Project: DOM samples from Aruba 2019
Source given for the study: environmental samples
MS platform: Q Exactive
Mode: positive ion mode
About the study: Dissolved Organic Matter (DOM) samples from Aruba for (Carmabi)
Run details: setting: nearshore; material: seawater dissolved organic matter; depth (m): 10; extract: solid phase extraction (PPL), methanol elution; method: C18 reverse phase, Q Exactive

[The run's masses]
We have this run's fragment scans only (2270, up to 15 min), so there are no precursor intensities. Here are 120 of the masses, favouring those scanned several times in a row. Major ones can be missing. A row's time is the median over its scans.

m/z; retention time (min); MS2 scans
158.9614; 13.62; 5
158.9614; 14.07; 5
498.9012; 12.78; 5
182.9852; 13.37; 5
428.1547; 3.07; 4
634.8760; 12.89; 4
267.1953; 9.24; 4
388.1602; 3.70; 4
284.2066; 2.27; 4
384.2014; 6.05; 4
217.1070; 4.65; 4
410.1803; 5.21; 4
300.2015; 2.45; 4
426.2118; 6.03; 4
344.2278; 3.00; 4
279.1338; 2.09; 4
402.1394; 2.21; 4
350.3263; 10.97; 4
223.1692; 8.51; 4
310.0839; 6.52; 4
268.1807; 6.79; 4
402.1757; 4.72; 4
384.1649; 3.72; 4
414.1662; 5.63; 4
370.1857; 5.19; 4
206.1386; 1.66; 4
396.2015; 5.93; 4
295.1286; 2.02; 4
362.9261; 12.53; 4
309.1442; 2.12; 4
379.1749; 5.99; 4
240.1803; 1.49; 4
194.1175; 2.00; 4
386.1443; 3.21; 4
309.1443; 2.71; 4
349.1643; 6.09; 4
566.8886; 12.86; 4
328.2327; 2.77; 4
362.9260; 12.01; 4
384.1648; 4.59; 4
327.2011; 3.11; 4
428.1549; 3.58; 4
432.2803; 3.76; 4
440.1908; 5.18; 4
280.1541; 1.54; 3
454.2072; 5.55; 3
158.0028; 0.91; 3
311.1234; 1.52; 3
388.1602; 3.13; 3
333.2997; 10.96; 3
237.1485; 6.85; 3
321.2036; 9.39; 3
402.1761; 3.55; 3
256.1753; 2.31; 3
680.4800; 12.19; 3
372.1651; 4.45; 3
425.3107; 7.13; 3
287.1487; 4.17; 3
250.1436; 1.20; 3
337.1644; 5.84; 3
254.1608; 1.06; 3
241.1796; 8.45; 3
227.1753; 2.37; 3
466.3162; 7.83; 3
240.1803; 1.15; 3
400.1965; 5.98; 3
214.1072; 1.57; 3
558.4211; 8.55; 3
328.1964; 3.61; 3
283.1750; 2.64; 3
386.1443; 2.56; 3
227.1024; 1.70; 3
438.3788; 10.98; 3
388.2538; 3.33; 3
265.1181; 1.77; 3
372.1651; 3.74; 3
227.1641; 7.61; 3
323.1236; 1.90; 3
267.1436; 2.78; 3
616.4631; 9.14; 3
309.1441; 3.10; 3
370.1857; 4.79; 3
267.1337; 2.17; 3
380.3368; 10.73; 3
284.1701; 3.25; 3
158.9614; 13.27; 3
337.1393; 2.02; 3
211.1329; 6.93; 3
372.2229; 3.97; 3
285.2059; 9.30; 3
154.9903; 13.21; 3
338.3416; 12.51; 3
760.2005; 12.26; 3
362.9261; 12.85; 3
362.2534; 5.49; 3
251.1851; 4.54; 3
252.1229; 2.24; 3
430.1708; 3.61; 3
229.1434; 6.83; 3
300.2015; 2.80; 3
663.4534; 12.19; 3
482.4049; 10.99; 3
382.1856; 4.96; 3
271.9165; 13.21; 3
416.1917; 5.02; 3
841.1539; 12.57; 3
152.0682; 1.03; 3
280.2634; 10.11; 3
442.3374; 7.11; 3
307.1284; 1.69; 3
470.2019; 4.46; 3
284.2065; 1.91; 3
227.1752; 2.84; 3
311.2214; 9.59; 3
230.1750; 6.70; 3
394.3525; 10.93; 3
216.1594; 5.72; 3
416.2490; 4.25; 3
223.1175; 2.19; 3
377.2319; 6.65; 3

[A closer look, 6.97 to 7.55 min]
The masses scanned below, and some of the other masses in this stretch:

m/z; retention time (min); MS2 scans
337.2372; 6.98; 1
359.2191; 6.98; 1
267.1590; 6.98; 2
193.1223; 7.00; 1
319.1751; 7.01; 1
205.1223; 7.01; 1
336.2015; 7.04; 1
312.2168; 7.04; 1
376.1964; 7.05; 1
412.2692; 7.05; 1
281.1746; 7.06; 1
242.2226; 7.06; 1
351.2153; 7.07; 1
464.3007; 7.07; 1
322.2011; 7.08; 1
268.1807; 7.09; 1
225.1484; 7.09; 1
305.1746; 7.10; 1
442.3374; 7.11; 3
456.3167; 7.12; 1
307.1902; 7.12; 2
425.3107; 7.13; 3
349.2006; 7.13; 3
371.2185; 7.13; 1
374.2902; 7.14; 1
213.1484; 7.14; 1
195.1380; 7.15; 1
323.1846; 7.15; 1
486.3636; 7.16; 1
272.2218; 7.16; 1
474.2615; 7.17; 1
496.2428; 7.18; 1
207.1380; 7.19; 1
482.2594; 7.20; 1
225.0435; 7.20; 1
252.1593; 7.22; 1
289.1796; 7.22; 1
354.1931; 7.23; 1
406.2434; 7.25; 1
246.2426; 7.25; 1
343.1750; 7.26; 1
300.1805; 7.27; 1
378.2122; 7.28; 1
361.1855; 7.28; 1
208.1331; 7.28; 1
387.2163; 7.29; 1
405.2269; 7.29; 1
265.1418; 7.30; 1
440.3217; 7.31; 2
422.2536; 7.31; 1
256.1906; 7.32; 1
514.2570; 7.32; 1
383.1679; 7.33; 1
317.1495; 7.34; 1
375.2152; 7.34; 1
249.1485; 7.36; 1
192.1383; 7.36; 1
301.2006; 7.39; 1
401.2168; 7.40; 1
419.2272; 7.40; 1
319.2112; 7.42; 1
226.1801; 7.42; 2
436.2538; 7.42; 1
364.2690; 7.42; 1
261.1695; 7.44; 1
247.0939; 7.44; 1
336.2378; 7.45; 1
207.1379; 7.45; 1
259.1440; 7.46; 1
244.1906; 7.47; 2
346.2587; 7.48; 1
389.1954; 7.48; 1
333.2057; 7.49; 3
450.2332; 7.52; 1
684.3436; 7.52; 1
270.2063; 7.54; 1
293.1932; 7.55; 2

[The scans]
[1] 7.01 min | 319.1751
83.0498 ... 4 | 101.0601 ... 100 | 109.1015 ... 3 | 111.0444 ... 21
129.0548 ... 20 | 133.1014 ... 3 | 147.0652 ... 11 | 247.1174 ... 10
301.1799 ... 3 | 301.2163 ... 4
Likely formula C15H26O7 ([M+H]+, ion C15H27O7+).
Chance of each structure for C15H26O7 [M+H]+: 5-[6-(4-hydroxybutoxy)-6-oxohexanoyl]oxypentanoic acid, O=C(O)CCCCOC(=O)CCCCC(=O)OCCCCO: 0.14 | none of these: 0.86

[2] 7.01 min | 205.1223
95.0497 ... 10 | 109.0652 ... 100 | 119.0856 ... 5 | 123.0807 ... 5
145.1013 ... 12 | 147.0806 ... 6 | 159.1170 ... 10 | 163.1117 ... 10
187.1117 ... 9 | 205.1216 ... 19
Ion formula C13H17O2+; adduct and structure open. Possibly formed in the source.

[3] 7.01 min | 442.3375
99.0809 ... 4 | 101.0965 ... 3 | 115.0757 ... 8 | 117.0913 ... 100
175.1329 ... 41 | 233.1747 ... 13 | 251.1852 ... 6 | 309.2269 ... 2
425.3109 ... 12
Neutral losses: NH3 to 425.3109. [M+NH4]+ of C21H44O8, probably PPG (7), CC(O)COC(C)COC(C)COC(C)COC(C)COC(C)COC(C)CO. Likely class: Organooxygen compounds.
Chance of each structure for C21H44O8 [M+NH4]+: PPG (7), CC(O)COC(C)COC(C)COC(C)COC(C)COC(C)COC(C)CO: 0.76 | CC(O)COCC(C)OCC(C)OCC(C)OCC(C)OCC(C)OCC(C)O: 0.04 | none of these: 0.20

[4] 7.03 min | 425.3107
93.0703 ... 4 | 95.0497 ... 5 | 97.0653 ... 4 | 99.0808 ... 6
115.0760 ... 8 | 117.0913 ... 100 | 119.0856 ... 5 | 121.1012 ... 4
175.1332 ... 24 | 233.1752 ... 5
Appears at about the same time as scan 3, and together they fit one molecule, C21H44O8, as [M+NH4]+ there and [M+H]+ here. Likely PPG (7), CC(O)COC(C)COC(C)COC(C)COC(C)COC(C)COC(C)CO or a close isomer (C21H44O8, [M+H]+). Likely class: Organooxygen compounds.
Chance of each structure for C21H44O8 [M+H]+: PPG (7), CC(O)COC(C)COC(C)COC(C)COC(C)COC(C)COC(C)CO: 0.29 | CC(O)COCC(C)OCC(C)OCC(C)OCC(C)OCC(C)OCC(C)O: 0.05 | OCCCOCCCOCCCOCCCOCCCOCCCOCCCO: 0.04 | none of these: 0.62

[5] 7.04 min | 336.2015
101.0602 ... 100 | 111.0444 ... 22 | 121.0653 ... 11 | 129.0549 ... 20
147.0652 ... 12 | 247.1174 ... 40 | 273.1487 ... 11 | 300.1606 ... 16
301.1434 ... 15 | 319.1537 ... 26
Appears at about the same time as scan 1, and together they fit one molecule, C15H26O7, as [M+H]+ there and [M+NH4]+ here. That would make the ion C15H30NO7+.
Chance of each structure for C15H26O7 [M+NH4]+: 5-[6-(4-hydroxybutoxy)-6-oxohexanoyl]oxypentanoic acid, O=C(O)CCCCOC(=O)CCCCC(=O)OCCCCO: 0.19 | none of these: 0.81

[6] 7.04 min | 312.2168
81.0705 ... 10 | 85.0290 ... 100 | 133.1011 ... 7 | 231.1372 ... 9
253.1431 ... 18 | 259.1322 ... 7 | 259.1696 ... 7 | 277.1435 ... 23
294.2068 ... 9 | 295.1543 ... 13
Lipid: CAR 10:2 (C17H29NO4, [M+H]+).

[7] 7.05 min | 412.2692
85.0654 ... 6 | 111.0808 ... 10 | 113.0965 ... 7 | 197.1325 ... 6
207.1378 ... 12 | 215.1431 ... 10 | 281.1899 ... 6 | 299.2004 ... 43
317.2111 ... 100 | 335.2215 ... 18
Likely formula C22H34O6 ([M+NH4]+, ion C22H38NO6+).

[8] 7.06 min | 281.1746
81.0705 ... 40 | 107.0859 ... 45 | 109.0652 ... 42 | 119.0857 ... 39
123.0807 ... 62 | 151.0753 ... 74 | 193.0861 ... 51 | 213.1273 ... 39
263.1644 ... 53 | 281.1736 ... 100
Ion formula C16H25O4+; adduct and structure open.

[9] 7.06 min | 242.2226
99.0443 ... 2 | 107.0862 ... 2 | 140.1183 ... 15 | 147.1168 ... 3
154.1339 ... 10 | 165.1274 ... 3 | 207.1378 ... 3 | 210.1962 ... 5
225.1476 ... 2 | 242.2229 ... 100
Neutral losses: CH4O to 210.1962. Likely formula C13H27N3O ([M+H]+, ion C13H28N3O+). A better scan would help confirm this.

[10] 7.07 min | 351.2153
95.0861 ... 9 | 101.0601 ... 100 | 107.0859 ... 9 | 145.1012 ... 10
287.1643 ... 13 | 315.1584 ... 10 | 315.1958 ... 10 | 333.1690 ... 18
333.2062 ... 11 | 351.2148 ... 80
Neutral losses: H2O to 333.2062, 2 H2O to 315.1958. Low-mass fragments fit 145.1012 C11H13+, 107.0859 C8H11+, 101.0601 C5H9O2+, 95.0861 C7H11+. No confident formula. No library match.

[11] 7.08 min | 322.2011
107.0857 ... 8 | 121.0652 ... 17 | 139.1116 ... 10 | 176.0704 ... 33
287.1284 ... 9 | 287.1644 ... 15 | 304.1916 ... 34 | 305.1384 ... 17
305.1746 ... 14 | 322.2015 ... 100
Ion formula C18H28NO4+; adduct and structure open.

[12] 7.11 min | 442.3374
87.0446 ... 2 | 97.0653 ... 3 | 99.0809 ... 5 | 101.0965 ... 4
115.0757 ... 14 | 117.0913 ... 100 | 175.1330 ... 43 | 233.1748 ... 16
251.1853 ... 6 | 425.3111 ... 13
Neutral losses: NH3 to 425.3111. [M+NH4]+ of C21H44O8, probably PPG (7), CC(O)COC(C)COC(C)COC(C)COC(C)COC(C)COC(C)CO. Likely class: Organooxygen compounds.
Chance of each structure for C21H44O8 [M+NH4]+: PPG (7), CC(O)COC(C)COC(C)COC(C)COC(C)COC(C)COC(C)CO: 0.76 | CC(O)COCC(C)OCC(C)OCC(C)OCC(C)OCC(C)OCC(C)O: 0.04 | none of these: 0.20

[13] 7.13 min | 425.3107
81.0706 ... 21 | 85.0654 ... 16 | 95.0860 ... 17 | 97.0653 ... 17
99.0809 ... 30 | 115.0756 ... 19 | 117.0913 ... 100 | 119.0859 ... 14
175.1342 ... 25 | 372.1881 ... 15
Appears at about the same time as scan 3, and together they fit one molecule, C21H44O8, as [M+NH4]+ there and [M+H]+ here. Likely PPG (7), CC(O)COC(C)COC(C)COC(C)COC(C)COC(C)COC(C)CO or a close isomer (C21H44O8, [M+H]+). Likely class: Organooxygen compounds.
Chance of each structure for C21H44O8 [M+H]+: PPG (7), CC(O)COC(C)COC(C)COC(C)COC(C)COC(C)COC(C)CO: 0.29 | CC(O)COCC(C)OCC(C)OCC(C)OCC(C)OCC(C)OCC(C)O: 0.05 | OCCCOCCCOCCCOCCCOCCCOCCCOCCCO: 0.04 | none of these: 0.62

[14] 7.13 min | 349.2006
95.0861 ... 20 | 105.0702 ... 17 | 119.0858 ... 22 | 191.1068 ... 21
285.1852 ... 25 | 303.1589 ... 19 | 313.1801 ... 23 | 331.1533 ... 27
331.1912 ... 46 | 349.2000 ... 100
Neutral losses: H2O to 331.1912, 2 H2O to 313.1801, C2H6O to 303.1589, CH2O2 + H2O to 285.1852. Likely formula C20H28O5 ([M+H]+, ion C20H29O5+).

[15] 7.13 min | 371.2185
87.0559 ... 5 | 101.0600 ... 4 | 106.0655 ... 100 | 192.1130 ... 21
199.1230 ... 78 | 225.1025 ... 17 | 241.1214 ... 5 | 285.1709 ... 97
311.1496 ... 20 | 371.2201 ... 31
Tentatively CN(C)NC(=O)Nc1ccc(Cc2ccc(NC(=O)NN(C)C)cc2)cc1 (C19H26N6O2, [M+H]+). Likely class: Benzene and substituted derivatives.
Chance of each structure for C19H26N6O2 [M+H]+: CN(C)NC(=O)Nc1ccc(Cc2ccc(NC(=O)NN(C)C)cc2)cc1: 0.52 | CN(C)NC(=O)Nc1ccccc1Cc1ccccc1NC(=O)NN(C)C: 0.05 | none of these: 0.43

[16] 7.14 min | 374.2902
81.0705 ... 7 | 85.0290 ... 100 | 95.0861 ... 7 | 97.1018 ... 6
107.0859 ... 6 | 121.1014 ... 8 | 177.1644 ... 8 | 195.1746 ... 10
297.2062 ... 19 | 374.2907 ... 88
Lipid: CAR 13:0;O (C20H39NO5, [M+H]+).

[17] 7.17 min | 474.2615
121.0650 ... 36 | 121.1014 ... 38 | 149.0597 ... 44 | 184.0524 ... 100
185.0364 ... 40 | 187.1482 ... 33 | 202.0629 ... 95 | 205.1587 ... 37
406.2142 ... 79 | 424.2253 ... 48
Low-mass fragments fit 121.1014 C9H13+, 121.0650 C8H9O+. Ranked ion formulas (unconfirmed): C23H41NO7P+, score 0.60. Top candidate: [M+H]+ of C23H40NO7P. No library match.

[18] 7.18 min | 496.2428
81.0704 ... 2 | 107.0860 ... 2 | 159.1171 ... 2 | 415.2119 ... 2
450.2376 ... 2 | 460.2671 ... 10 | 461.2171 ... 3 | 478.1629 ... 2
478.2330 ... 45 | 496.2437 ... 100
Neutral losses: H2O to 478.2330, HCl to 460.2671. No confident formula. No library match.

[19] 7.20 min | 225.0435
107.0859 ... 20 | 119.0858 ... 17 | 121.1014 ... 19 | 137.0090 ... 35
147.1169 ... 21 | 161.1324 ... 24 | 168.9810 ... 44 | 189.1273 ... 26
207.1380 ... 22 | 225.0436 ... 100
Neutral losses: C4H8 to 168.9810. No confident formula. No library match.

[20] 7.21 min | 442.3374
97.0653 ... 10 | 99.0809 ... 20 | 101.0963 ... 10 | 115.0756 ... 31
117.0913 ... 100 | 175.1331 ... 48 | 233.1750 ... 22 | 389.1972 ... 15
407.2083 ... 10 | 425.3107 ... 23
Neutral losses: NH3 to 425.3107. Likely PPG (7), CC(O)COC(C)COC(C)COC(C)COC(C)COC(C)COC(C)CO or a close isomer (C21H44O8, [M+NH4]+). Likely class: Organooxygen compounds.
Chance of each structure for C21H44O8 [M+NH4]+: PPG (7), CC(O)COC(C)COC(C)COC(C)COC(C)COC(C)COC(C)CO: 0.24 | CC(O)COCC(C)OCC(C)OCC(C)OCC(C)OCC(C)OCC(C)O: 0.03 | OCCCOCCCOCCCOCCCOCCCOCCCOCCCO: 0.03 | none of these: 0.70

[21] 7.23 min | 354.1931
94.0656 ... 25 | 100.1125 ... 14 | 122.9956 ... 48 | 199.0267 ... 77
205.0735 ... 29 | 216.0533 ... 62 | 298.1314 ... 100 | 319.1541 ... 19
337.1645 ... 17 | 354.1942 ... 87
Neutral losses: C4H8 to 298.1314. Low-mass fragments fit 100.1125 C6H14N+, 94.0656 C6H8N+. Ranked ion formulas (unconfirmed): C18H29ClN3O2+, score 0.17. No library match.

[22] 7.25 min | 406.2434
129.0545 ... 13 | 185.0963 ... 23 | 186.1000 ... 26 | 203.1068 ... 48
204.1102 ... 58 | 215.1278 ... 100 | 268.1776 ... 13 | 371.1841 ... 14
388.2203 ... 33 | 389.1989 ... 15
Ion formula probably C19H36NO8+.

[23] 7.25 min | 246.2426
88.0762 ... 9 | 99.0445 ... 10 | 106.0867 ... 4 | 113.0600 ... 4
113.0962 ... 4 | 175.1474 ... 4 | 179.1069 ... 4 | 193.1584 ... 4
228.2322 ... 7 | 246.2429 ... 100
Neutral losses: H2O to 228.2322. Ion formula probably C14H32NO2+.

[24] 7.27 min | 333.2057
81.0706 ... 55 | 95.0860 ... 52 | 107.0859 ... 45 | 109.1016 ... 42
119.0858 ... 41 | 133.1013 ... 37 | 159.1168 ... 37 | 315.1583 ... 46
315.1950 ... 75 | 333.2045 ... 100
Neutral losses: H2O to 315.1950. Ion formula C20H29O4+; adduct and structure open.

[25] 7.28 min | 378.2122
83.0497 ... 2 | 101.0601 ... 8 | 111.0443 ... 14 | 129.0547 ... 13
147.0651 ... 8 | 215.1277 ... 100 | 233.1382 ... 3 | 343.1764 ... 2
Likely formula C17H28O8 ([M+NH4]+, ion C17H32NO8+). Likely class: Carboxylic acids and derivatives.

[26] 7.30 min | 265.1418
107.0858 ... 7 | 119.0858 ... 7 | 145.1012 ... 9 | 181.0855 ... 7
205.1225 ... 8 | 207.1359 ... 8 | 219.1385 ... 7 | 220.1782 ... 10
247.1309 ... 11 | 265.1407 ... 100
Neutral losses: H2O to 247.1309. Low-mass fragments fit 145.1012 C11H13+, 119.0858 C9H11+, 107.0858 C8H11+. No confident formula. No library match.

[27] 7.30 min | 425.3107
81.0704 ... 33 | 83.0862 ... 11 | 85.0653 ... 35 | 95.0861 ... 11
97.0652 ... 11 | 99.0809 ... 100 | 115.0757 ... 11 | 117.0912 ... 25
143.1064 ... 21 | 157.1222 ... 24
This mass peaks at the same time as that of scan 3, and together they fit one molecule, C21H44O8, as [M+NH4]+ there and [M+H]+ here. So this ion is probably C21H45O8+.

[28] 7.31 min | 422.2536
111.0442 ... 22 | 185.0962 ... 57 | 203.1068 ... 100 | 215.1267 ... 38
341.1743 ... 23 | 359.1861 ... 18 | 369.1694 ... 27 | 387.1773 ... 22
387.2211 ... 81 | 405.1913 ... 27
Likely formula C23H32O6 ([M+NH4]+, ion C23H36NO6+).

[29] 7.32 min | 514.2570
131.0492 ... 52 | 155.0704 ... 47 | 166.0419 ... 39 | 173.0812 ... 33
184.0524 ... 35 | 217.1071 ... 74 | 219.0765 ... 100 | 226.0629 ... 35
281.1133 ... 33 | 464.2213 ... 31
Low-mass fragments fit 173.0812 C8H13O4+, 155.0704 C8H11O3+. No confident formula. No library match.

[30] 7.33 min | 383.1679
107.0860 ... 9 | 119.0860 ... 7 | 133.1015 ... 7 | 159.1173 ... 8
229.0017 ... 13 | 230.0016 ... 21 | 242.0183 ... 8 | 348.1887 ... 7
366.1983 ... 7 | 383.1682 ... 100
Appears at about the same time as scan 25, and the two masses fit one molecule, C17H28O8, as [M+NH4]+ there and [M+Na]+ here. The ion is then C17H28NaO8+.

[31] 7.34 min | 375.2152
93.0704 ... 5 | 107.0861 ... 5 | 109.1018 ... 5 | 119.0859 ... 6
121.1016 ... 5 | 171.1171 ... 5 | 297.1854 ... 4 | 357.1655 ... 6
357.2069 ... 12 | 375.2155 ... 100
Low-mass fragments fit 171.1171 C13H15+, 121.1016 C9H13+, 119.0859 C9H11+, 109.1018 C8H13+, 93.0704 C7H9+. No confident formula. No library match.

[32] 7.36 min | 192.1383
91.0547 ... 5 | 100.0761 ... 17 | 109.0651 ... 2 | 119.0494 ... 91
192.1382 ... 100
[M+H]+ of C12H17NO, probably DEET, CCN(CC)C(=O)c1cccc(C)c1. Likely class: Benzene and substituted derivatives.
Chance of each structure for C12H17NO [M+H]+: DEET, CCN(CC)C(=O)c1cccc(C)c1: 0.73 | none of these: 0.27

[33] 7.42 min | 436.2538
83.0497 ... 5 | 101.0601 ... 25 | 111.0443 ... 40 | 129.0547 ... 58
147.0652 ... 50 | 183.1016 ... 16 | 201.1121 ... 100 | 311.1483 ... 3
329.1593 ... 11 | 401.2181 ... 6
[M+NH4]+ of C20H34O9, probably (AA-BD)2 linear, O=C(O)CCCCC(=O)OCCCCOC(=O)CCCCC(=O)OCCCCO. Likely class: Hydroxy acids and derivatives.
Chance of each structure for C20H34O9 [M+NH4]+: (AA-BD)2 linear, O=C(O)CCCCC(=O)OCCCCOC(=O)CCCCC(=O)OCCCCO: 0.82 | none of these: 0.18

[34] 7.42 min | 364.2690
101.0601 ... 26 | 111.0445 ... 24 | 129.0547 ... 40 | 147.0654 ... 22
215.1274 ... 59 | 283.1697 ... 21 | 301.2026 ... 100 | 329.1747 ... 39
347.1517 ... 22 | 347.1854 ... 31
Ion formula C18H38NO6+; adduct and structure open. A better scan would help confirm this.

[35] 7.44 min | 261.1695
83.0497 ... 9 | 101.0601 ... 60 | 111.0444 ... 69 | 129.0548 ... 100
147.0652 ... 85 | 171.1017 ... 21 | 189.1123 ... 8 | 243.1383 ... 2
Likely formula C13H24O5 ([M+H]+, ion C13H25O5+).

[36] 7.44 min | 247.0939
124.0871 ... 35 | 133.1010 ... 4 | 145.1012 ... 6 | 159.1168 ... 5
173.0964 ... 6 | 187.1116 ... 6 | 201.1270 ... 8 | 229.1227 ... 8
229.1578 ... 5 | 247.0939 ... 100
Likely formula C12H16O4 ([M+Na]+, ion C12H16NaO4+).

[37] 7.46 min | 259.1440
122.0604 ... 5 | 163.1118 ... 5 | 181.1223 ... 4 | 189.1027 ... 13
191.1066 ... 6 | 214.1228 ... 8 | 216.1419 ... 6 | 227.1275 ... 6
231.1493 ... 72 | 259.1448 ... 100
Ion formula C15H19N2O2+; adduct and structure open.

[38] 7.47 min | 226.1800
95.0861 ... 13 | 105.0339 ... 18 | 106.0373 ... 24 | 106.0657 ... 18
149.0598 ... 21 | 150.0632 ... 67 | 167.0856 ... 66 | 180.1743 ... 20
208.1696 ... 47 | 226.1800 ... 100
Neutral losses: H2O to 208.1696, CH2O2 to 180.1743. Ion formula C13H24NO2+; adduct and structure open.

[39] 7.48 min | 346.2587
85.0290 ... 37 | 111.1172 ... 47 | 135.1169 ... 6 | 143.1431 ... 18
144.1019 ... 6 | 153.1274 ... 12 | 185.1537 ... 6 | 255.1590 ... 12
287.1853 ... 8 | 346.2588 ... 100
Lipid: CAR 11:0;O (C18H35NO5, [M+H]+).

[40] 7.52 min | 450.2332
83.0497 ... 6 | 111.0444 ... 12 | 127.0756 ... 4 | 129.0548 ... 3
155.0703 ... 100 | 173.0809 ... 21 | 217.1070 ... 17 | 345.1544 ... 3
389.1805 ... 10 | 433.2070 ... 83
Neutral losses: NH3 to 433.2070. [M+NH4]+ of C20H32O10, probably 1,4,7,14,17,20-hexaoxacyclohexacosane-8,13,21,26-tetrone, O=C1CCCCC(=O)OCCOCCOC(=O)CCCCC(=O)OCCOCCO1. Likely class: Carboxylic acids and derivatives.
Chance of each structure for C20H32O10 [M+NH4]+: 1,4,7,14,17,20-hexaoxacyclohexacosane-8,13,21,26-tetrone, O=C1CCCCC(=O)OCCOCCOC(=O)CCCCC(=O)OCCOCCO1: 0.73 | none of these: 0.27

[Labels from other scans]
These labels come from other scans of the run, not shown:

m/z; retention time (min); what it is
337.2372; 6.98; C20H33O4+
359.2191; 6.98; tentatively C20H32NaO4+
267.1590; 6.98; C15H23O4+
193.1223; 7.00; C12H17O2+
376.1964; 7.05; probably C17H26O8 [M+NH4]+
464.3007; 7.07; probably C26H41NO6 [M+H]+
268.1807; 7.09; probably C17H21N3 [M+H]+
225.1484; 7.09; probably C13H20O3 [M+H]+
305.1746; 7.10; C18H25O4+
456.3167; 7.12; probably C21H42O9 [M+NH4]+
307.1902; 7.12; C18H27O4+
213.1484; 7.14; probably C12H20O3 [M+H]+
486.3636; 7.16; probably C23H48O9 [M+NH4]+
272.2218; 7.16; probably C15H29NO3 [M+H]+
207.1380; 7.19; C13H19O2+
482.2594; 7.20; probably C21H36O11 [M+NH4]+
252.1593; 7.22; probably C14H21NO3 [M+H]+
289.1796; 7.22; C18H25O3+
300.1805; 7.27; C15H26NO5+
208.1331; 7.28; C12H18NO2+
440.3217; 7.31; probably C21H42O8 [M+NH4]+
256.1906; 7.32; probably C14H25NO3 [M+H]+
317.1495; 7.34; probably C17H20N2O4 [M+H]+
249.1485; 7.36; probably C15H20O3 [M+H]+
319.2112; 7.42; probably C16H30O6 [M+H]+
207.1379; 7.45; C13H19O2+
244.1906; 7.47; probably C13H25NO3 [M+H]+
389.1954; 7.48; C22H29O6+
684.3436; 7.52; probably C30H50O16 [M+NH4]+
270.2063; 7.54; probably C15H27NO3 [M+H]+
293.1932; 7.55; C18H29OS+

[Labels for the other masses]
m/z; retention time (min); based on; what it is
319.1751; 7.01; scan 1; probably C15H26O7 [M+H]+
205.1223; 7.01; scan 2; C13H17O2+
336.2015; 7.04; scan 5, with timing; probably [M+NH4]+ of the molecule that gives 319.1751 (C15H26O7)
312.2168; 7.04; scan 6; CAR 10:2, C17H29NO4 [M+H]+
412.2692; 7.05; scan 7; probably C22H34O6 [M+NH4]+
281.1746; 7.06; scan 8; C16H25O4+
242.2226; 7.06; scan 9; probably C13H27N3O [M+H]+
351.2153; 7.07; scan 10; unknown
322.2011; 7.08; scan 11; C18H28NO4+
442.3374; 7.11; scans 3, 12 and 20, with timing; probably [M+NH4]+ of the molecule that gives 425.3107 (likely PPG (7) or an isomer), usually a lab contaminant
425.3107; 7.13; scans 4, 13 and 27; likely PPG (7) or an isomer, C21H44O8 [M+H]+, usually a lab contaminant
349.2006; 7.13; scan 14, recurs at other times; probably C20H28O5 [M+H]+ (perhaps background, or a peak's tail)
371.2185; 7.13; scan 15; tentatively CN(C)NC(=O)Nc1ccc(Cc2ccc(NC(=O)NN(C)C)cc2)cc1, C19H26N6O2 [M+H]+
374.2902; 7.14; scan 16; CAR 13:0;O, C20H39NO5 [M+H]+
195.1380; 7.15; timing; probably [M+H-H2O]+ of the molecule that gives 213.1484 (C12H20O3)
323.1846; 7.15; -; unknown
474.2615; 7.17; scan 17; unknown
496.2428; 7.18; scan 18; unknown
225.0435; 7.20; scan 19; unknown
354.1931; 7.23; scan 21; unknown
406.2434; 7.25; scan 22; tentatively C19H36NO8+
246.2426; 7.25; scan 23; tentatively C14H32NO2+
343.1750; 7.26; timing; probably [M+H-H2O]+ of the molecule that gives 378.2122 (C17H28O8)
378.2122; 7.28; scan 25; probably C17H28O8 [M+NH4]+
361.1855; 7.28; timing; probably [M+H]+ of the molecule that gives 378.2122 (C17H28O8)
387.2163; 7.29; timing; probably [M+H-H2O]+ of the molecule that gives 422.2536 (C23H32O6)
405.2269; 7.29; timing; probably [M+H]+ of the molecule that gives 422.2536 (C23H32O6)
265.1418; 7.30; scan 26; unknown
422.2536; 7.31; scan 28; probably C23H32O6 [M+NH4]+
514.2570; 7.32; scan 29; unknown
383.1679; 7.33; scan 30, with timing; probably [M+Na]+ of the molecule that gives 378.2122 (C17H28O8)
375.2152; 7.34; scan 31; unknown
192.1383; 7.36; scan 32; likely DEET, C12H17NO [M+H]+
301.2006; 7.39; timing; probably [M+H-H2O]+ of the molecule that gives 319.2112 (C16H30O6)
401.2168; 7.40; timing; probably [M+H-H2O]+ of the molecule that gives 436.2538 (likely (AA-BD)2 linear), usually a lab contaminant
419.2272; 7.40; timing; probably [M+H]+ of the molecule that gives 436.2538 (likely (AA-BD)2 linear), usually a lab contaminant
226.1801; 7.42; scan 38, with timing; probably [M+H-H2O]+ of the molecule that gives 244.1906 (C13H25NO3)
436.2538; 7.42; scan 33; likely (AA-BD)2 linear, C20H34O9 [M+NH4]+, usually a lab contaminant
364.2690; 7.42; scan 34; probably C18H38NO6+
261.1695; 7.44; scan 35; probably C13H24O5 [M+H]+
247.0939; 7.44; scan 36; probably C12H16O4 [M+Na]+
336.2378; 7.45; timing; probably [M+NH4]+ of the molecule that gives 319.2112 (C16H30O6)
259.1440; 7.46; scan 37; C15H19N2O2+
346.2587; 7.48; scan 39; CAR 11:0;O, C18H35NO5 [M+H]+
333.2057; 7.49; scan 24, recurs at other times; C20H29O4+ (perhaps background, or a peak's tail)
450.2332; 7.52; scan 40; likely 1,4,7,14,17,20-hexaoxacyclohexacosane-8,13,21,26-tetrone, C20H32O10 [M+NH4]+, usually a lab contaminant

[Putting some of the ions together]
- At 7.01 min, 2 masses probably come from one molecule, C15H26O7: 319.1751 [M+H]+ and 336.2015 [M+NH4]+.
- At 7.13 min, 2 masses probably come from one molecule, likely PPG (7) or an isomer (C21H44O8), usually a lab contaminant: 425.3107 [M+H]+ and 442.3374 [M+NH4]+.
- At 7.14 min, 2 masses probably come from one molecule, C12H20O3: 213.1484 [M+H]+ and 195.1380 [M+H-H2O]+.
- At 7.28 min, 4 masses probably come from one molecule, C17H28O8: 378.2122 [M+NH4]+, 361.1855 [M+H]+, 383.1679 [M+Na]+ and 343.1750 [M+H-H2O]+.
- At 7.31 min, 3 masses probably come from one molecule, C23H32O6: 422.2536 [M+NH4]+, 405.2269 [M+H]+ and 387.2163 [M+H-H2O]+.
- At 7.42 min, 3 masses probably come from one molecule, C16H30O6: 319.2112 [M+H]+, 336.2378 [M+NH4]+ and 301.2006 [M+H-H2O]+.
- At 7.42 min, 3 masses probably come from one molecule, likely (AA-BD)2 linear (C20H34O9), usually a lab contaminant: 436.2538 [M+NH4]+, 419.2272 [M+H]+ and 401.2168 [M+H-H2O]+.
- At 7.47 min, 2 masses probably come from one molecule, C13H25NO3: 244.1906 [M+H]+ and 226.1801 [M+H-H2O]+.